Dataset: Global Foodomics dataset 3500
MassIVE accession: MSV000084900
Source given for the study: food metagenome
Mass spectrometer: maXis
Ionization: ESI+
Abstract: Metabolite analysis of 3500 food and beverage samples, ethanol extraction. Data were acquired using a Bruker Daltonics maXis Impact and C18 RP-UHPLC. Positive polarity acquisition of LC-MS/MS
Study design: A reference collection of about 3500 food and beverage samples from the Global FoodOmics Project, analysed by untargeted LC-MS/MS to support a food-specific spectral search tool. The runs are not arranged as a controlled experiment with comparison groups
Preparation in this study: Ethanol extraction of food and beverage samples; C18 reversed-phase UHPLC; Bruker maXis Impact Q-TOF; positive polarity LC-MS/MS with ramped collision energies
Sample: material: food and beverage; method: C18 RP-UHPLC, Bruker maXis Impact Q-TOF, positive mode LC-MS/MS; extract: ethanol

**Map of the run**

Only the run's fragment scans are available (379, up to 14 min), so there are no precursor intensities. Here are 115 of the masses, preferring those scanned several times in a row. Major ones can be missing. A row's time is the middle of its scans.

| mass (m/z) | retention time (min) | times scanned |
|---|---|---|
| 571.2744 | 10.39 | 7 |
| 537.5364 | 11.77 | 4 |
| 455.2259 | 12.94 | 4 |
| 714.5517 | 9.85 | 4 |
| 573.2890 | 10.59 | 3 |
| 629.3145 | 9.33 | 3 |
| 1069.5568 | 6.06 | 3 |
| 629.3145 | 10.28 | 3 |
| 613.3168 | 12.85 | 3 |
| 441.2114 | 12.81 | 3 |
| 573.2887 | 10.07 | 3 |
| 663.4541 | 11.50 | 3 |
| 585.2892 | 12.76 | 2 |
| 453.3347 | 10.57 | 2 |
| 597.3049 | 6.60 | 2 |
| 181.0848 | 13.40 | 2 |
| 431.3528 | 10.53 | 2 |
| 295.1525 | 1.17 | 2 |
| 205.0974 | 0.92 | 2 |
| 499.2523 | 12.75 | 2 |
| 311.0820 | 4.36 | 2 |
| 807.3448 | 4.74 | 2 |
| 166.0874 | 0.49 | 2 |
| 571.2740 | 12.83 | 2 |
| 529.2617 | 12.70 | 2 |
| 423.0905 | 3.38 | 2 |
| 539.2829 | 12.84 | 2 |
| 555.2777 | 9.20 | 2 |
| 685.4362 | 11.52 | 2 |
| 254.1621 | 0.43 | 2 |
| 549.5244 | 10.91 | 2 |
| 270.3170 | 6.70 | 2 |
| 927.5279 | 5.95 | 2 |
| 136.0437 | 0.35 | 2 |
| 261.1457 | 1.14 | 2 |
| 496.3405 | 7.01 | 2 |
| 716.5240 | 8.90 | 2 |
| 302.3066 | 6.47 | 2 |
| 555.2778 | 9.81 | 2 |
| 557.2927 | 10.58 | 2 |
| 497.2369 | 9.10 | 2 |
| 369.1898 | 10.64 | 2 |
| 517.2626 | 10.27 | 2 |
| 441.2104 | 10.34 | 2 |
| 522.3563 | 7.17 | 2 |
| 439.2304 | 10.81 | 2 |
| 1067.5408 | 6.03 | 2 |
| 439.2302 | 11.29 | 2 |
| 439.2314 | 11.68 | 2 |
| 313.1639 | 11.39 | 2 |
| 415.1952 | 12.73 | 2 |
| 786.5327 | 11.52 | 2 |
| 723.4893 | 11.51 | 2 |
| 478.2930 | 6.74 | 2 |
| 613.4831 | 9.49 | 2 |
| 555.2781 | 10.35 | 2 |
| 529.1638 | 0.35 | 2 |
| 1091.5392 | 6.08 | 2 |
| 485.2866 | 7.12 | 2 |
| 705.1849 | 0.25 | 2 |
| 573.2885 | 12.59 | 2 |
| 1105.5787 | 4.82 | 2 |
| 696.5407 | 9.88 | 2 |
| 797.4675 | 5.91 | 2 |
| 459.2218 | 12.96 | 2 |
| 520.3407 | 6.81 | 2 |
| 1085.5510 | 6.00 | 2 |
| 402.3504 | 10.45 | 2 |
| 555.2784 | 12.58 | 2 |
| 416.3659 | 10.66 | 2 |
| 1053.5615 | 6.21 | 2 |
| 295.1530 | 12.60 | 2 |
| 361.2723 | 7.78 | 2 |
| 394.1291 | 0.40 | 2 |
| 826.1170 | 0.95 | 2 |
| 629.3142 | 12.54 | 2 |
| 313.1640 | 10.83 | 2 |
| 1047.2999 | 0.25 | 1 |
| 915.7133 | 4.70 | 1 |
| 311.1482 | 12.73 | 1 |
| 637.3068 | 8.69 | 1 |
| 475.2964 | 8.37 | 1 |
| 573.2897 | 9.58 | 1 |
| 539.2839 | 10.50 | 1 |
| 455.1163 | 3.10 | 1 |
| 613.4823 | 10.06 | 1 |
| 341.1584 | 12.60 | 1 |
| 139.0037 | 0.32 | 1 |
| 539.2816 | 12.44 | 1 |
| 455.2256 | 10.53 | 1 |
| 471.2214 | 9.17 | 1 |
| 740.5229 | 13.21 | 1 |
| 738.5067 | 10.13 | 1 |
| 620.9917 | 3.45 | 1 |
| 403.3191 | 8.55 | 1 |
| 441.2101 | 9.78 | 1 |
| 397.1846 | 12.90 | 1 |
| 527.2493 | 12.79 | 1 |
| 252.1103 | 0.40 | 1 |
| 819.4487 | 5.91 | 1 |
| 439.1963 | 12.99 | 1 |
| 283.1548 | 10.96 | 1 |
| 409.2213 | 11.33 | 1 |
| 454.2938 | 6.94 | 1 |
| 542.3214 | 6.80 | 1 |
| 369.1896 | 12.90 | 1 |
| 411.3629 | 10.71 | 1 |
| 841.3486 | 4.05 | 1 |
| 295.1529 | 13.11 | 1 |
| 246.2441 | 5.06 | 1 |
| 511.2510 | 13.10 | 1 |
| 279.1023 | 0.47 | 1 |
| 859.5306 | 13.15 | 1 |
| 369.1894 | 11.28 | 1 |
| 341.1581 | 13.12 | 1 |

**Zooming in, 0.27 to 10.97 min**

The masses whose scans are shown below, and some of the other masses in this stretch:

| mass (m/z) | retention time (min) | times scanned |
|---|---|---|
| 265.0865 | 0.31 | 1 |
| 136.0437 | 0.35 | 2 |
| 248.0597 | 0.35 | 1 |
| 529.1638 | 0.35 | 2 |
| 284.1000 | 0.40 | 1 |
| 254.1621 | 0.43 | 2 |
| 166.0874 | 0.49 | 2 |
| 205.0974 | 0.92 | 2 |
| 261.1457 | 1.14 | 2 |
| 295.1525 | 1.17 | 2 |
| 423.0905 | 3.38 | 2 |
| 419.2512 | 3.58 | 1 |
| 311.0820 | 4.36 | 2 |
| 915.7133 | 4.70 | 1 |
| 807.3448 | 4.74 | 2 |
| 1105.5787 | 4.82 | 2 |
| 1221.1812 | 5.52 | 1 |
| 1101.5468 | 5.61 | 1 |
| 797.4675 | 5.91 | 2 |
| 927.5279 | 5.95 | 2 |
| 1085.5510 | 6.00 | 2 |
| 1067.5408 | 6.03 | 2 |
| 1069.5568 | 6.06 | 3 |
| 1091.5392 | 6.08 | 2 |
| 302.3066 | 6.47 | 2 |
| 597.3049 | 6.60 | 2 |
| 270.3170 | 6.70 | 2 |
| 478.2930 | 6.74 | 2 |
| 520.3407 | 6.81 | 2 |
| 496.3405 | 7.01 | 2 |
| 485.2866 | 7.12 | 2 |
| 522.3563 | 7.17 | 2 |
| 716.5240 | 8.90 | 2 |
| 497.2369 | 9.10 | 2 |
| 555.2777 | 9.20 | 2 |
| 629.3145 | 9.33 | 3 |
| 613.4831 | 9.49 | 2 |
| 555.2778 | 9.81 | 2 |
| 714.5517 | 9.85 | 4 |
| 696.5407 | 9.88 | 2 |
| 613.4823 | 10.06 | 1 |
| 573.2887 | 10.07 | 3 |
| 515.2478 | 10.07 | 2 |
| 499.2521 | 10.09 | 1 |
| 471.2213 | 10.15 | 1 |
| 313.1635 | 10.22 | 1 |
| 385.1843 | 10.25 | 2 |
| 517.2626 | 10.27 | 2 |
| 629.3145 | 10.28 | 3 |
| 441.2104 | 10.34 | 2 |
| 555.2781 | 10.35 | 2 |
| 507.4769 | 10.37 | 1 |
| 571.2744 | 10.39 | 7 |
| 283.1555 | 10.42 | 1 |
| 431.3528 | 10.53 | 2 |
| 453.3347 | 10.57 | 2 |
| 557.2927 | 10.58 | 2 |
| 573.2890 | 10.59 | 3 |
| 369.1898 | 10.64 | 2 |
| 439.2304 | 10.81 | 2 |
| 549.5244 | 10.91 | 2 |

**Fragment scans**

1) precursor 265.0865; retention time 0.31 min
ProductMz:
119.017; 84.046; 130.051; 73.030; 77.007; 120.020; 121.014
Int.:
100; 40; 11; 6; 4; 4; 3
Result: Likely Glutamyl-S-methylcysteine, CSCC(NC(=O)CCC(N)C(=O)O)C(=O)O (C9H16N2O5S, [M+H]+). Estimated probability 0.71. Class: Carboxylic acids and derivatives.
Assigned peaks:
m/z 130.051 C5H8NO3+ (loss of C4H9NO2S)
m/z 119.017 C4H7O2S+ (loss of C5H10N2O3)
m/z 84.046 C4H6NO+ (loss of C5H11NO4S)
m/z 77.007 C2H5OS+ (loss of C7H12N2O4)
m/z 73.030 C3H5O2+ (loss of C6H12N2O3S)
Possible structures for C9H16N2O5S [M+H]+ (probability):
Glutamyl-S-methylcysteine, CSCC(NC(=O)CCC(N)C(=O)O)C(=O)O 71%
not listed 29%

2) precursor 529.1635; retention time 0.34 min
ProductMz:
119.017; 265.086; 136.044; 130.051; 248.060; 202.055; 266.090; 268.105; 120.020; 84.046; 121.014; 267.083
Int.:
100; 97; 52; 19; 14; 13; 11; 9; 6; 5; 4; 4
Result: Elutes with scan 1, and together they fit one molecule, C9H16N2O5S, as [M+H]+ there and [2M+H]+ here. The ion is then C18H33N4O10S2+.
Assigned peaks:
m/z 202.055 C8H12NO3S+
m/z 136.044 C4H10NO2S+
m/z 130.051 C5H8NO3+
m/z 119.017 C4H7O2S+
m/z 84.046 C4H6NO+

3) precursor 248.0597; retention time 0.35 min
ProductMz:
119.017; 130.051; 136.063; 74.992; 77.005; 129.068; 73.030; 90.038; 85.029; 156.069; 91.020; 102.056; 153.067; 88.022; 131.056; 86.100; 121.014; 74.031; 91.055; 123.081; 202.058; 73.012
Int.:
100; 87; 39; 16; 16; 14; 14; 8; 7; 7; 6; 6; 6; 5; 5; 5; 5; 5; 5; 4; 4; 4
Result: Ion formula C9H14NO5S+; adduct and structure open. This ion alone may not settle the call. Estimated probability 0.94.
Assigned peaks:
m/z 136.063 C4H10NO4+ (loss of C5H4OS)
m/z 130.051 C5H8NO3+ (loss of C4H6O2S)
m/z 121.014 C3H5O5+ (loss of C6H9NS)
m/z 119.017 C4H7O2S+ (loss of C5H7NO3)
m/z 102.056 C4H8NO2+ (loss of C5H6O3S)
m/z 91.055 C7H7+ (loss of C2H7NO5S)
m/z 90.038 C3H8NS+ (loss of C6H6O5)
m/z 88.022 C3H6NS+ (loss of C6H8O5)
m/z 85.029 C4H5O2+ (loss of C5H9NO3S)
m/z 77.005 C2H5OS+ (loss of C7H9NO4)
m/z 74.992 C2H3OS+ (loss of C7H11NO4)
m/z 73.030 C3H5O2+ (loss of C6H9NO3S)

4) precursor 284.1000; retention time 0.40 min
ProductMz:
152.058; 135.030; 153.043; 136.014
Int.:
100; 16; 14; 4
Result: Ion C10H14N5O5+, likely [M+H]+ of C10H13N5O5; structure open. Estimated probability 0.99. Class: Purine nucleosides.
Assigned peaks:
m/z 153.043 C5H5N4O2+ (loss of C5H9NO3)
m/z 152.058 C5H6N5O+ (loss of C5H8O4)
Possible structures for C10H13N5O5 [M+H]+ (probability):
Guanosine, Nc1nc2c(ncn2C2OC(CO)C(O)C2O)c(=O)[nH]1 43%
not listed 57%

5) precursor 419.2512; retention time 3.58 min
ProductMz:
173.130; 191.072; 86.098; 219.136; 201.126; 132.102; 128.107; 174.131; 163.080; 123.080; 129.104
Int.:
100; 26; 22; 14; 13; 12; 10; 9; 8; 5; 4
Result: Ion C18H35N4O7+, likely [M+H]+ of C18H34N4O7; structure open. Estimated probability 0.95. Class: Polypeptides.
Assigned peaks:
m/z 219.136 C9H19N2O4+
m/z 201.126 C9H17N2O3+
m/z 191.072 C11H11O3+
m/z 173.130 C8H17N2O2+
m/z 129.104 C6H13N2O+
m/z 128.107 C7H14NO+
m/z 86.098 C5H12N+
Possible structures for C18H34N4O7 [M+H]+ (probability):
CC(C)CC(NC(=O)C(CO)NC(=O)C(CC(C)C)NC(=O)C(N)CO)C(=O)O (in silico) 4%
CCC(C)C(NC(=O)C(N)CO)C(=O)NC(CO)C(=O)NC(CC(C)C)C(=O)O (in silico) 3%
CCC(C)C(NC(=O)C(CO)NC(=O)C(NC(=O)C(N)CO)C(C)CC)C(=O)O (in silico) 3%
not listed 90%

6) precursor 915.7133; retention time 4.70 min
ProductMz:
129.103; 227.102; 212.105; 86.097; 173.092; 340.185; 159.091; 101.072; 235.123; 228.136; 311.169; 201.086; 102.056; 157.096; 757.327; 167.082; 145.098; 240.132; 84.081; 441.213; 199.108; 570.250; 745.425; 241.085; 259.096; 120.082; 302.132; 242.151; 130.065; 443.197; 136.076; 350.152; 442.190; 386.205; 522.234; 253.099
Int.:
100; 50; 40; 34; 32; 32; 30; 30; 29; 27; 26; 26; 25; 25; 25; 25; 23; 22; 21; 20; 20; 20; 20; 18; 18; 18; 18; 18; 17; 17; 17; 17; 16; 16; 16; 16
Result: Fragments with one fitting formula: 120.082 C8H10N+, 102.056 C4H8NO2+, 101.072 C4H9N2O+, 86.097 C5H12N+, 84.081 C5H10N+. Possible markers: 120.082 (phenylalanine immonium), 86.097 (leucine or isoleucine immonium), 84.081 (lysine or pipecolate immonium).

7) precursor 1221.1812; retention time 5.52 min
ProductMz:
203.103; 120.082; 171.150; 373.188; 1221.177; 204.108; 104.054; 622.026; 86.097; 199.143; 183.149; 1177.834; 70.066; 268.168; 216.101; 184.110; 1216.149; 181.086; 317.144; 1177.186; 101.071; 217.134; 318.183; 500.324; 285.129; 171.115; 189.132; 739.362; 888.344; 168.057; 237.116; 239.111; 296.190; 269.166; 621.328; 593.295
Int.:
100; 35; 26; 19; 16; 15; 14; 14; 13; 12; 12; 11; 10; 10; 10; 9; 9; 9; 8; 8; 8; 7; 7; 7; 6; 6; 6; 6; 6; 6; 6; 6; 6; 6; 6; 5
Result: Fragments with one fitting formula: 101.071 C4H9N2O+, 86.097 C5H12N+, 70.066 C4H8N+.

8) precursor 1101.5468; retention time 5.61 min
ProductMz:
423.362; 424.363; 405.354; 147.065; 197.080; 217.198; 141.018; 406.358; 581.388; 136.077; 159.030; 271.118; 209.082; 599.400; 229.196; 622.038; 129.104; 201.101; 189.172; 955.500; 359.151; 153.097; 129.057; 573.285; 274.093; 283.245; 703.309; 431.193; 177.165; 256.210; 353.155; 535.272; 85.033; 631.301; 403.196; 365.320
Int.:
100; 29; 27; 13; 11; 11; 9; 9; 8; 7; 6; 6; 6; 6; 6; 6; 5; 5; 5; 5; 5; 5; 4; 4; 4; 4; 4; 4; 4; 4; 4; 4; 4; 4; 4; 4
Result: Best ion formula, uncertain: C54H85O23+. Estimated probability 0.84.
Assigned peaks:
m/z 955.500 C48H75O19+ (loss of C6H10O4)
m/z 423.362 C30H47O+
m/z 405.354 C30H45+
m/z 359.151 C20H23O6+
m/z 283.245 C21H31+
m/z 271.118 C13H19O6+
m/z 229.196 C17H25+
m/z 217.198 C16H25+
m/z 159.030 C6H7O5+
m/z 147.065 C6H11O4+
m/z 141.018 C6H5O4+
m/z 129.057 C6H9O3+

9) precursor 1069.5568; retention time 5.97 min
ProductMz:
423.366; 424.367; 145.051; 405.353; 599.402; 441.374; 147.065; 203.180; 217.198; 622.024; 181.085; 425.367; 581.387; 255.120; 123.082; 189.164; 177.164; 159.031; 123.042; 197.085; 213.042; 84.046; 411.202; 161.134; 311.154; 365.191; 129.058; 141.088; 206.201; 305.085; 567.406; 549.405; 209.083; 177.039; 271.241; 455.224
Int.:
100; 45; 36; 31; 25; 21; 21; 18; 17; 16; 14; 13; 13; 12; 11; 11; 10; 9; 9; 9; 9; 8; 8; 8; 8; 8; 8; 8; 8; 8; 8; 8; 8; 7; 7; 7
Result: [M+H]+ of C54H84O21; probably Soyasaponin bg, CC1=C(O)C(=O)CC(OC2CC(C)(C)CC3C4=CCC5C6(C)CCC(OC7OC(C(=O)O)C(O)C(O)C7OC7OC(CO)C(O)C(O)C7OC7OC(C)C(O)C(O)C7O)C(C)(CO)C6CCC5(C)C4(C)CCC23C)O1 or a near isomer. Estimated probability 0.85. Class: Prenol lipids.
Assigned peaks:
m/z 455.224 C30H31O4+
m/z 441.374 C30H49O2+
m/z 423.366 C30H47O+
m/z 405.353 C30H45+
m/z 365.191 C27H25O+
m/z 311.154 C16H23O6+
m/z 305.085 C19H13O4+
m/z 217.198 C16H25+
m/z 213.042 C9H9O6+
m/z 203.180 C15H23+
m/z 189.164 C14H21+
m/z 177.164 C13H21+
m/z 161.134 C12H17+
m/z 159.031 C6H7O5+
m/z 147.065 C6H11O4+
m/z 145.051 C6H9O4+

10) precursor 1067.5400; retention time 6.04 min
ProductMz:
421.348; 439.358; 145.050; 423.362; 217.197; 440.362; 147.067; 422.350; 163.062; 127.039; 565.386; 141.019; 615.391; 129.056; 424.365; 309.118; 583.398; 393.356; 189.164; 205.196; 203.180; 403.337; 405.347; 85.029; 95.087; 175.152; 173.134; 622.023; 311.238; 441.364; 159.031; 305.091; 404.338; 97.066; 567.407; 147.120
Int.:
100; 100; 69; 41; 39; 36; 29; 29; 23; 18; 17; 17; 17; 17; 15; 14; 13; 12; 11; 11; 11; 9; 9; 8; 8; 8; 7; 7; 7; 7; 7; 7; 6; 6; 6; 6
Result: Best ion formula, uncertain: C54H83O21+. Estimated probability 0.55.
Assigned peaks:
m/z 615.391 C36H55O8+
m/z 439.358 C30H47O2+
m/z 423.362 C30H47O+
m/z 421.348 C30H45O+
m/z 403.337 C30H43+
m/z 393.356 C29H45+
m/z 311.238 C22H31O+
m/z 309.118 C12H21O9+
m/z 305.091 C12H17O9+
m/z 217.197 C16H25+
m/z 205.196 C15H25+
m/z 203.180 C15H23+
m/z 189.164 C14H21+
m/z 173.134 C13H17+
m/z 163.062 C6H11O5+
m/z 159.031 C6H7O5+
m/z 147.120 C11H15+
m/z 147.067 C6H11O4+
m/z 145.050 C6H9O4+
m/z 141.019 C6H5O4+
m/z 129.056 C6H9O3+
m/z 127.039 C6H7O3+
m/z 97.066 C6H9O+
m/z 95.087 C7H11+
m/z 85.029 C4H5O2+

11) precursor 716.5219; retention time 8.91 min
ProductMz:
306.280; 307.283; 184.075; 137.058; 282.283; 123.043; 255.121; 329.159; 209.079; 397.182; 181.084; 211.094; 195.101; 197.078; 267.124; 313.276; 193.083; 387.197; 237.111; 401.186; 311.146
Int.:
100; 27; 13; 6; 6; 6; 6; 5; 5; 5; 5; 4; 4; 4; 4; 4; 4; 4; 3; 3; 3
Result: Ion C39H75NO8P+, likely [M+H]+ of C39H74NO8P; structure open. Estimated probability 0.88. Class: Glycerophospholipids. A better scan would help confirm this.
Assigned peaks:
m/z 306.280 C20H36NO+
m/z 282.283 C18H36NO+
m/z 184.075 C5H15NO4P+

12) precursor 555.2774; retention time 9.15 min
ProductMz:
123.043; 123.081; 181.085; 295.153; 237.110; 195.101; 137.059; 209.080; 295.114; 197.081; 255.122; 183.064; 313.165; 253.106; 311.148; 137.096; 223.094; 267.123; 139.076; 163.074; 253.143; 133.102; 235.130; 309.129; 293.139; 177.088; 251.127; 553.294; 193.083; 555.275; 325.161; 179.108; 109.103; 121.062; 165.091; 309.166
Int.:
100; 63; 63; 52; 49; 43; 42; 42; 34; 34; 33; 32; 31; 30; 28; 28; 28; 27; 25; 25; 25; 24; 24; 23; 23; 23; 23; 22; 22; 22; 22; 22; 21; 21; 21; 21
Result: Fragments with one fitting formula: 109.103 C8H13+. Ranked ion formulas (unconfirmed): C26H44NaO11+, score 0.10.

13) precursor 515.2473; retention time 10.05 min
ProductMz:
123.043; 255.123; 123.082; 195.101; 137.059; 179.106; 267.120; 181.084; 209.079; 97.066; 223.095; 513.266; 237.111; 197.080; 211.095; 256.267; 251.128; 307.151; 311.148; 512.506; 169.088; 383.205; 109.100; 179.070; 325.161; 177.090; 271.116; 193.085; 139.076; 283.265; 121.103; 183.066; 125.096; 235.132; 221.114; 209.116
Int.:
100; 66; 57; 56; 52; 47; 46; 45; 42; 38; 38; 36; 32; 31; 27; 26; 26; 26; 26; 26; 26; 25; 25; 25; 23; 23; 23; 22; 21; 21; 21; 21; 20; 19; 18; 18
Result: Precursor loses C5H8O4 to 383.205. Fragments with one fitting formula: 121.103 C9H13+.

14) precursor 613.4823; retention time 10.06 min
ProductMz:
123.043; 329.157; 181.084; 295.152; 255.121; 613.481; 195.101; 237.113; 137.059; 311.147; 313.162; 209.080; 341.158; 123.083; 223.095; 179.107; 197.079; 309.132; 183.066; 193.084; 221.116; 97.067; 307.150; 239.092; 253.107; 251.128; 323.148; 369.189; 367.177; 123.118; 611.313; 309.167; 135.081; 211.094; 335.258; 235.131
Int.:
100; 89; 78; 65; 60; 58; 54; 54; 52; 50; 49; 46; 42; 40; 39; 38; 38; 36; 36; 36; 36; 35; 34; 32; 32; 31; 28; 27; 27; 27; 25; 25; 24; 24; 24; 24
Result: Ion formula C39H65O5+; adduct and structure open. A better scan would help confirm this.

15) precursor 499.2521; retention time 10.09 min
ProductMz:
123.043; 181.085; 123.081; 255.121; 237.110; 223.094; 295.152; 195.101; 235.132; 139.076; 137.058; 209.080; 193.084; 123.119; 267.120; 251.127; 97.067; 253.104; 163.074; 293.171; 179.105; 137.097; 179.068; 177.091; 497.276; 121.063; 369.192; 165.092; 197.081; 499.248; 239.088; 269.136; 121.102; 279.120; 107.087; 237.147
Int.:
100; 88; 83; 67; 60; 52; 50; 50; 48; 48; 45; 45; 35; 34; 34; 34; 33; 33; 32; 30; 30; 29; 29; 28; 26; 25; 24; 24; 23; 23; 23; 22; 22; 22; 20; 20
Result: Best ion formula, uncertain: C23H40NaO10+. Estimated probability 0.56.
Assigned peaks:
m/z 295.152 C14H24NaO5+
m/z 279.120 C13H20NaO5+
m/z 253.104 C20H13+
m/z 251.127 C12H20NaO4+
m/z 239.088 C19H11+
m/z 237.147 C12H22NaO3+
m/z 235.132 C12H20NaO3+
m/z 223.094 C10H16NaO4+
m/z 193.084 C9H14NaO3+
m/z 181.085 C8H14NaO3+
m/z 177.091 C9H14NaO2+
m/z 165.092 C10H13O2+
m/z 163.074 C8H12NaO2+
m/z 139.076 C8H11O2+
m/z 137.097 C9H13O+
m/z 123.119 C9H15+
m/z 121.102 C9H13+
m/z 121.063 C6H10NaO+
m/z 107.087 C8H11+
m/z 97.067 C6H9O+

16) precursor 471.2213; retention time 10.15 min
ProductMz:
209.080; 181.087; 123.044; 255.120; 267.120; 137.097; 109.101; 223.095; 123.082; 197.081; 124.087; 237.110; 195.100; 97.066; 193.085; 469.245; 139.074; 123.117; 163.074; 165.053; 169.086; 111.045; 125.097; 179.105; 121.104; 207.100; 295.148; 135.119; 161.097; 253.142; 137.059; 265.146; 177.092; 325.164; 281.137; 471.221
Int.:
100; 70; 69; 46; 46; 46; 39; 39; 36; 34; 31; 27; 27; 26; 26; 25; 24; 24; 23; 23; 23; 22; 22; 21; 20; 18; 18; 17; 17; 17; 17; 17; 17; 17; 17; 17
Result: Precursor loses C6H10O4 to 325.164. Fragments with one fitting formula: 135.119 C10H15+, 121.104 C9H13+. Ranked ion formulas (unconfirmed): C21H36NaO10+, score 0.13.

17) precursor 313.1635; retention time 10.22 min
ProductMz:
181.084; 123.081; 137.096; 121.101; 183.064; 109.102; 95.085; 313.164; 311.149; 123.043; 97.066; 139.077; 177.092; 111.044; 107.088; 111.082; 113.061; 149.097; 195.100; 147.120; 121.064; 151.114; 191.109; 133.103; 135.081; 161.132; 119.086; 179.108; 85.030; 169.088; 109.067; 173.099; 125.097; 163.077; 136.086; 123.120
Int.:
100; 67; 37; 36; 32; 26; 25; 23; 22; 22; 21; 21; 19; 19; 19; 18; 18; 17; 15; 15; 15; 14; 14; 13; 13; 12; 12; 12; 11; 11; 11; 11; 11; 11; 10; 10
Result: Best ion formula, uncertain: C14H26NaO6+. This spectrum alone may not be enough to confirm it. Estimated probability 0.64.
Assigned peaks:
m/z 313.164 C14H26NaO6+ (precursor)
m/z 191.109 C12H15O2+
m/z 183.064 C7H12NaO4+ (loss of C7H14O2)
m/z 181.084 C8H14NaO3+ (loss of C6H12O3)
m/z 173.099 C12H13O+
m/z 169.088 C9H13O3+
m/z 163.077 C10H11O2+
m/z 151.114 C10H15O+
m/z 149.097 C10H13O+
m/z 147.120 C11H15+
m/z 139.077 C8H11O2+
m/z 135.081 C9H11O+
m/z 133.103 C10H13+
m/z 125.097 C8H13O+ (loss of C6H13NaO5)
m/z 113.061 C6H9O2+
m/z 111.082 C7H11O+
m/z 109.102 C8H13+
m/z 109.067 C7H9O+
m/z 107.088 C8H11+
m/z 97.066 C6H9O+
m/z 85.030 C4H5O2+

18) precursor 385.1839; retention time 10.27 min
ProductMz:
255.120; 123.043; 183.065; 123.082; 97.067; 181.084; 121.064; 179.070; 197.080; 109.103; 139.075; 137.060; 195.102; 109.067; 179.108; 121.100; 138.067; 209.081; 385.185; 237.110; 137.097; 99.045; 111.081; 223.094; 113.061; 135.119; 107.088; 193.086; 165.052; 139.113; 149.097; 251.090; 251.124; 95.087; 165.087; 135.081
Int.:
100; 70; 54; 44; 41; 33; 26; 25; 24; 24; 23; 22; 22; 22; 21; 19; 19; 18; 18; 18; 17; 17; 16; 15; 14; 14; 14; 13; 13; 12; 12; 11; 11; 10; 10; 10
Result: Fragments with one fitting formula: 135.119 C10H15+, 109.103 C8H13+, 107.088 C8H11+, 95.087 C7H11+. Ranked ion formulas (unconfirmed): C17H30NaO8+, score 0.15.

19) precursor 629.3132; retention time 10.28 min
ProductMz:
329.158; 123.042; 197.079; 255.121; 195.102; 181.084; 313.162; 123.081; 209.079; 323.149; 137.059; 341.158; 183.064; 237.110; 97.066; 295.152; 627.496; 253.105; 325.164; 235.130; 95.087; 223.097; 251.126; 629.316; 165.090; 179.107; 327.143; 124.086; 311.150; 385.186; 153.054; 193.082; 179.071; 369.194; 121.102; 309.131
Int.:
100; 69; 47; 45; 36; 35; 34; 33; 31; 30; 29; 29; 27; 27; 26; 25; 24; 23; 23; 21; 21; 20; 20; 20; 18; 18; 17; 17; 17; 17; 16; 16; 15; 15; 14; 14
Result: Fragments with one fitting formula: 121.102 C9H13+, 95.087 C7H11+.

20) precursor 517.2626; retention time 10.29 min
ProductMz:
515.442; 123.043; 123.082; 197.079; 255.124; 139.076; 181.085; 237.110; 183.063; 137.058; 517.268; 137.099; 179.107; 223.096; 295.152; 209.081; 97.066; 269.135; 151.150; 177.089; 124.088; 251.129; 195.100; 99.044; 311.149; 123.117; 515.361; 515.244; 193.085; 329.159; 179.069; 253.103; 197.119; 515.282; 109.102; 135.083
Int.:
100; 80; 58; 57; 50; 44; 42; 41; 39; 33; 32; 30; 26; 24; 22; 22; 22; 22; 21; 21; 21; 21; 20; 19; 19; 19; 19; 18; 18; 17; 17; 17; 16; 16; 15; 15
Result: Fragments with one fitting formula: 151.150 C11H19+, 137.099 C9H13O+.

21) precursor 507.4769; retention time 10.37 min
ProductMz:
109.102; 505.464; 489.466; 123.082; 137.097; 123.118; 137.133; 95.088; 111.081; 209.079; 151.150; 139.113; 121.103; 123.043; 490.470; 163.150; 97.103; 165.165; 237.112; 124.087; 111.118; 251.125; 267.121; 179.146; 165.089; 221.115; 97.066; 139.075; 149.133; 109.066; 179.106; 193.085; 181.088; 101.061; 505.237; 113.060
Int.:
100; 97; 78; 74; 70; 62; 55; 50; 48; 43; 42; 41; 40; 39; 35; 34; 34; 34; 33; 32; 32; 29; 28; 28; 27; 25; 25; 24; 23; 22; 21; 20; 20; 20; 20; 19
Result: Formula only (level 4): C33H62O3, [M+H]+.
Assigned peaks:
m/z 489.466 C33H61O2+ (loss of H2O)
m/z 179.146 C12H19O+
m/z 165.165 C12H21+
m/z 163.150 C12H19+
m/z 151.150 C11H19+
m/z 149.133 C11H17+
m/z 139.113 C9H15O+
m/z 137.133 C10H17+
m/z 137.097 C9H13O+
m/z 123.118 C9H15+
m/z 121.103 C9H13+
m/z 113.060 C6H9O2+
m/z 111.118 C8H15+
m/z 111.081 C7H11O+
m/z 109.102 C8H13+
m/z 109.066 C7H9O+
m/z 101.061 C5H9O2+
m/z 97.103 C7H13+
m/z 97.066 C6H9O+
m/z 95.088 C7H11+

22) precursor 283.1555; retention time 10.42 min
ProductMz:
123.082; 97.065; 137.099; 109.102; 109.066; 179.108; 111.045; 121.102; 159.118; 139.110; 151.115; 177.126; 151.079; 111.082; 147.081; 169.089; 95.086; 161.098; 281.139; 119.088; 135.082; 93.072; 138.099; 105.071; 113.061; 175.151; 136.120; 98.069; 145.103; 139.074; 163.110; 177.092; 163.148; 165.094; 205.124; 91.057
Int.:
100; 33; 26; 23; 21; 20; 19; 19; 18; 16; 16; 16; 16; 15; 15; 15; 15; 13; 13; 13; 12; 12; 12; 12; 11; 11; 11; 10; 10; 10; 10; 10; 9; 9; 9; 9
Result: [M+H]+ of C15H22O5; best candidate, uncertain: artemisinin, CC1CCC2C(C)C(=O)OC3OC4(C)CCC1C32OO4. Estimated probability 0.70.
Assigned peaks:
m/z 205.124 C13H17O2+ (loss of C2H6O3)
m/z 177.092 C11H13O2+ (loss of C4H10O3)
m/z 175.151 C13H19+ (loss of C2H4O5)
m/z 169.089 C9H13O3+ (loss of C6H10O2)
m/z 165.094 C10H13O2+ (loss of C5H10O3)
m/z 161.098 C11H13O+ (loss of C4H10O4)
m/z 159.118 C12H15+ (loss of C3H8O5)
m/z 151.115 C10H15O+ (loss of C5H8O4)
m/z 147.081 C10H11O+ (loss of C5H12O4)
m/z 145.103 C11H13+ (loss of C4H10O5)
m/z 137.099 C9H13O+ (loss of C6H10O4)
m/z 135.082 C9H11O+ (loss of C6H12O4)
m/z 121.102 C9H13+ (loss of C6H10O5)
m/z 119.088 C9H11+ (loss of C6H12O5)
m/z 113.061 C6H9O2+ (loss of C9H14O3)
m/z 111.082 C7H11O+ (loss of C8H12O4)
m/z 111.045 C6H7O2+ (loss of C9H16O3)
m/z 109.102 C8H13+ (loss of C7H10O5)
m/z 109.066 C7H9O+ (loss of C8H14O4)
m/z 105.071 C8H9+ (loss of C7H14O5)
m/z 97.065 C6H9O+ (loss of C9H14O4)
m/z 95.086 C7H11+ (loss of C8H12O5)
m/z 93.072 C7H9+ (loss of C8H14O5)
Possible structures for C15H22O5 [M+H]+ (probability):
artemisinin, CC1CCC2C(C)C(=O)OC3OC4(C)CCC1C32OO4 70%
CC1CCC2CC(=O)OC3(C)OC4(C)CCC1C23OO4 5%
CC1CCC23OOC(C)(O2)C2OC3(C1)C(C)C(=O)C2C 4%
CC1COC2OC3(C)CCC4C(C)C(=O)CC1C24OO3 3%
not listed 18%

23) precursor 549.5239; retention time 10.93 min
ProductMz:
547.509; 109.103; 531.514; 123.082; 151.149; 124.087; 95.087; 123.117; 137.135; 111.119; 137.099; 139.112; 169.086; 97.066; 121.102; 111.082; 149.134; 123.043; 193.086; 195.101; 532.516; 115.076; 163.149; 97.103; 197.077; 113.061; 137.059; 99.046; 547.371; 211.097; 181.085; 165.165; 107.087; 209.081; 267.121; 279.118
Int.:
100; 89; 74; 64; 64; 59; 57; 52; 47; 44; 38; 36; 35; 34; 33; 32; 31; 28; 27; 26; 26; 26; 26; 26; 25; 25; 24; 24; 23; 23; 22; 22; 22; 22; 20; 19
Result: Precursor ion composition C36H69O3+; no structure assigned.
Assigned peaks:
m/z 531.514 C36H67O2+ (loss of H2O)
m/z 169.086 C9H13O3+
m/z 165.165 C12H21+
m/z 163.149 C12H19+
m/z 151.149 C11H19+
m/z 149.134 C11H17+
m/z 139.112 C9H15O+
m/z 137.135 C10H17+
m/z 123.117 C9H15+
m/z 121.102 C9H13+
m/z 115.076 C6H11O2+
m/z 113.061 C6H9O2+
m/z 111.119 C8H15+
m/z 111.082 C7H11O+
m/z 109.103 C8H13+
m/z 107.087 C8H11+
m/z 99.046 C5H7O2+
m/z 97.103 C7H13+
m/z 97.066 C6H9O+
m/z 95.087 C7H11+

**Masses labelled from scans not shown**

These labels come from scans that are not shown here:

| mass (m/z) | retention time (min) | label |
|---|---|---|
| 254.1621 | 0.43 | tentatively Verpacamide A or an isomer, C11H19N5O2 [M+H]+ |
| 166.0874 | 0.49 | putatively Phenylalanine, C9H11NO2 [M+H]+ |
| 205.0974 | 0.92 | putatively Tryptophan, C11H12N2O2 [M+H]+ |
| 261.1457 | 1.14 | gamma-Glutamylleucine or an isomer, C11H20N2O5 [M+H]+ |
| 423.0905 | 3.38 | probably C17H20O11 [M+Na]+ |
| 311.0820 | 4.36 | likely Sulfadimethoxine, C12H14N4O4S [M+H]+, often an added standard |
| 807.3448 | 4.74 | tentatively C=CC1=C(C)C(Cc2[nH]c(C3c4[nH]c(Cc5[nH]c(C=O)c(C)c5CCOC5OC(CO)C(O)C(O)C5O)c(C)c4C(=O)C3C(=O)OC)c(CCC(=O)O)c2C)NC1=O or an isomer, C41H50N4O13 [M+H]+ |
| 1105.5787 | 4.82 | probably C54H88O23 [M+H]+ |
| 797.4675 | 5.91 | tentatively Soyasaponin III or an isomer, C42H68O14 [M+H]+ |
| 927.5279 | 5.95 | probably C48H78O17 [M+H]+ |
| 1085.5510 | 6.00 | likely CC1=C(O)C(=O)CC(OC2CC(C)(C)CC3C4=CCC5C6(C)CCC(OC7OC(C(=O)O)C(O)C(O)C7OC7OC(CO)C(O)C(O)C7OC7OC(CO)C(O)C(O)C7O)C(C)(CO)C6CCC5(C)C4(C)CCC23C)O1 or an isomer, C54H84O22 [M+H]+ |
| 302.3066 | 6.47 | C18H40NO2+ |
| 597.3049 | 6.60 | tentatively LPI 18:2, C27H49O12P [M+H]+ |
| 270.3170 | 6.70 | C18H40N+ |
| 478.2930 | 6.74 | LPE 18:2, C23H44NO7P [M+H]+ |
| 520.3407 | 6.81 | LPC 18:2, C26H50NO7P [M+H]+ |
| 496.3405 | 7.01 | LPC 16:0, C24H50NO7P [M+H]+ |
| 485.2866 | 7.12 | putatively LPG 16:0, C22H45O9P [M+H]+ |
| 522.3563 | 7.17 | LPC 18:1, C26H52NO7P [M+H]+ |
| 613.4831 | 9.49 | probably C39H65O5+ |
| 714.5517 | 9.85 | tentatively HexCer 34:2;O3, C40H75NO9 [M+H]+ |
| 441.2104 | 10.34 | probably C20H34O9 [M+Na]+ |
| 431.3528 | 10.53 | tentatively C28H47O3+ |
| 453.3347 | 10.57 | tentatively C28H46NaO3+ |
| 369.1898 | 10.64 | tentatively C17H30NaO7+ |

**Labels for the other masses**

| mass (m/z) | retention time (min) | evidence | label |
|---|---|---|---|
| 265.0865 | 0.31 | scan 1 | likely Glutamyl-S-methylcysteine, C9H16N2O5S [M+H]+ |
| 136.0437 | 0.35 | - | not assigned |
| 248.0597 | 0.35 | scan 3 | probably C9H14NO5S+ |
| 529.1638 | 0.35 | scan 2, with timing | probably [2M+H]+ of the molecule that gives 265.0865 (likely Glutamyl-S-methylcysteine) |
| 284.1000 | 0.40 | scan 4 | probably C10H13N5O5 [M+H]+ |
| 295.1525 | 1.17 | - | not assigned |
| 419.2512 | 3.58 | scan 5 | probably C18H34N4O7 [M+H]+ |
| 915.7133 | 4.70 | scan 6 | not assigned |
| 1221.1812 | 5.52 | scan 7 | not assigned |
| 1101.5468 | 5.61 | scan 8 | tentatively C54H85O23+ |
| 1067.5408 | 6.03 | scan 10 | tentatively C54H83O21+ |
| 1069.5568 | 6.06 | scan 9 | likely Soyasaponin bg or an isomer, C54H84O21 [M+H]+ |
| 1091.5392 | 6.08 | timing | probably [M+Na]+ of the molecule that gives 1069.5568 (likely Soyasaponin bg or an isomer) |
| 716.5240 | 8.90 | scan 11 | probably C39H74NO8P [M+H]+ |
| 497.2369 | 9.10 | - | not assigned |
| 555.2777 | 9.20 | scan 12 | not assigned |
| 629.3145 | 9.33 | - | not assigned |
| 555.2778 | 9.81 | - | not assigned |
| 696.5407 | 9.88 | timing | probably [M+H-H2O]+ of the molecule that gives 714.5517 (tentatively HexCer 34:2;O3) |
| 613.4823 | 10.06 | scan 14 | probably C39H65O5+ |
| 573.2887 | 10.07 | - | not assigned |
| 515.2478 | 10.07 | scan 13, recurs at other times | not assigned (perhaps background, or a peak's tail) |
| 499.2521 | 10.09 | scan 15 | tentatively C23H40NaO10+ |
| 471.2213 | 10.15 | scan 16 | not assigned |
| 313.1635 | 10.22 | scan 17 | tentatively C14H26NaO6+ |
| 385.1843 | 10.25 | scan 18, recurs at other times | not assigned (perhaps background, or a peak's tail) |
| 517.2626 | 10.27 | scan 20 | not assigned |
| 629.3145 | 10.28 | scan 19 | not assigned |
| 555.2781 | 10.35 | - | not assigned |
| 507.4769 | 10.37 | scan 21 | probably C33H62O3 [M+H]+ |
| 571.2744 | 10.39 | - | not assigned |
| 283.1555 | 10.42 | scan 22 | tentatively artemisinin, C15H22O5 [M+H]+ |
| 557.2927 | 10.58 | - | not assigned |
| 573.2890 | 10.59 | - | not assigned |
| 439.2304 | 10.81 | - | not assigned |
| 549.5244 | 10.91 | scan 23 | C36H69O3+ |

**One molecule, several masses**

- At 0.31 min, 2 masses probably come from one molecule, likely Glutamyl-S-methylcysteine (C9H16N2O5S): 265.0865 [M+H]+ and 529.1638 [2M+H]+.
- At 6.06 min, 2 masses probably come from one molecule, likely Soyasaponin bg or an isomer (C54H84O21): 1069.5568 [M+H]+ and 1091.5392 [M+Na]+.
- At 9.85 min, 2 masses probably come from one molecule, tentatively HexCer 34:2;O3 (C40H75NO9): 714.5517 [M+H]+ and 696.5407 [M+H-H2O]+.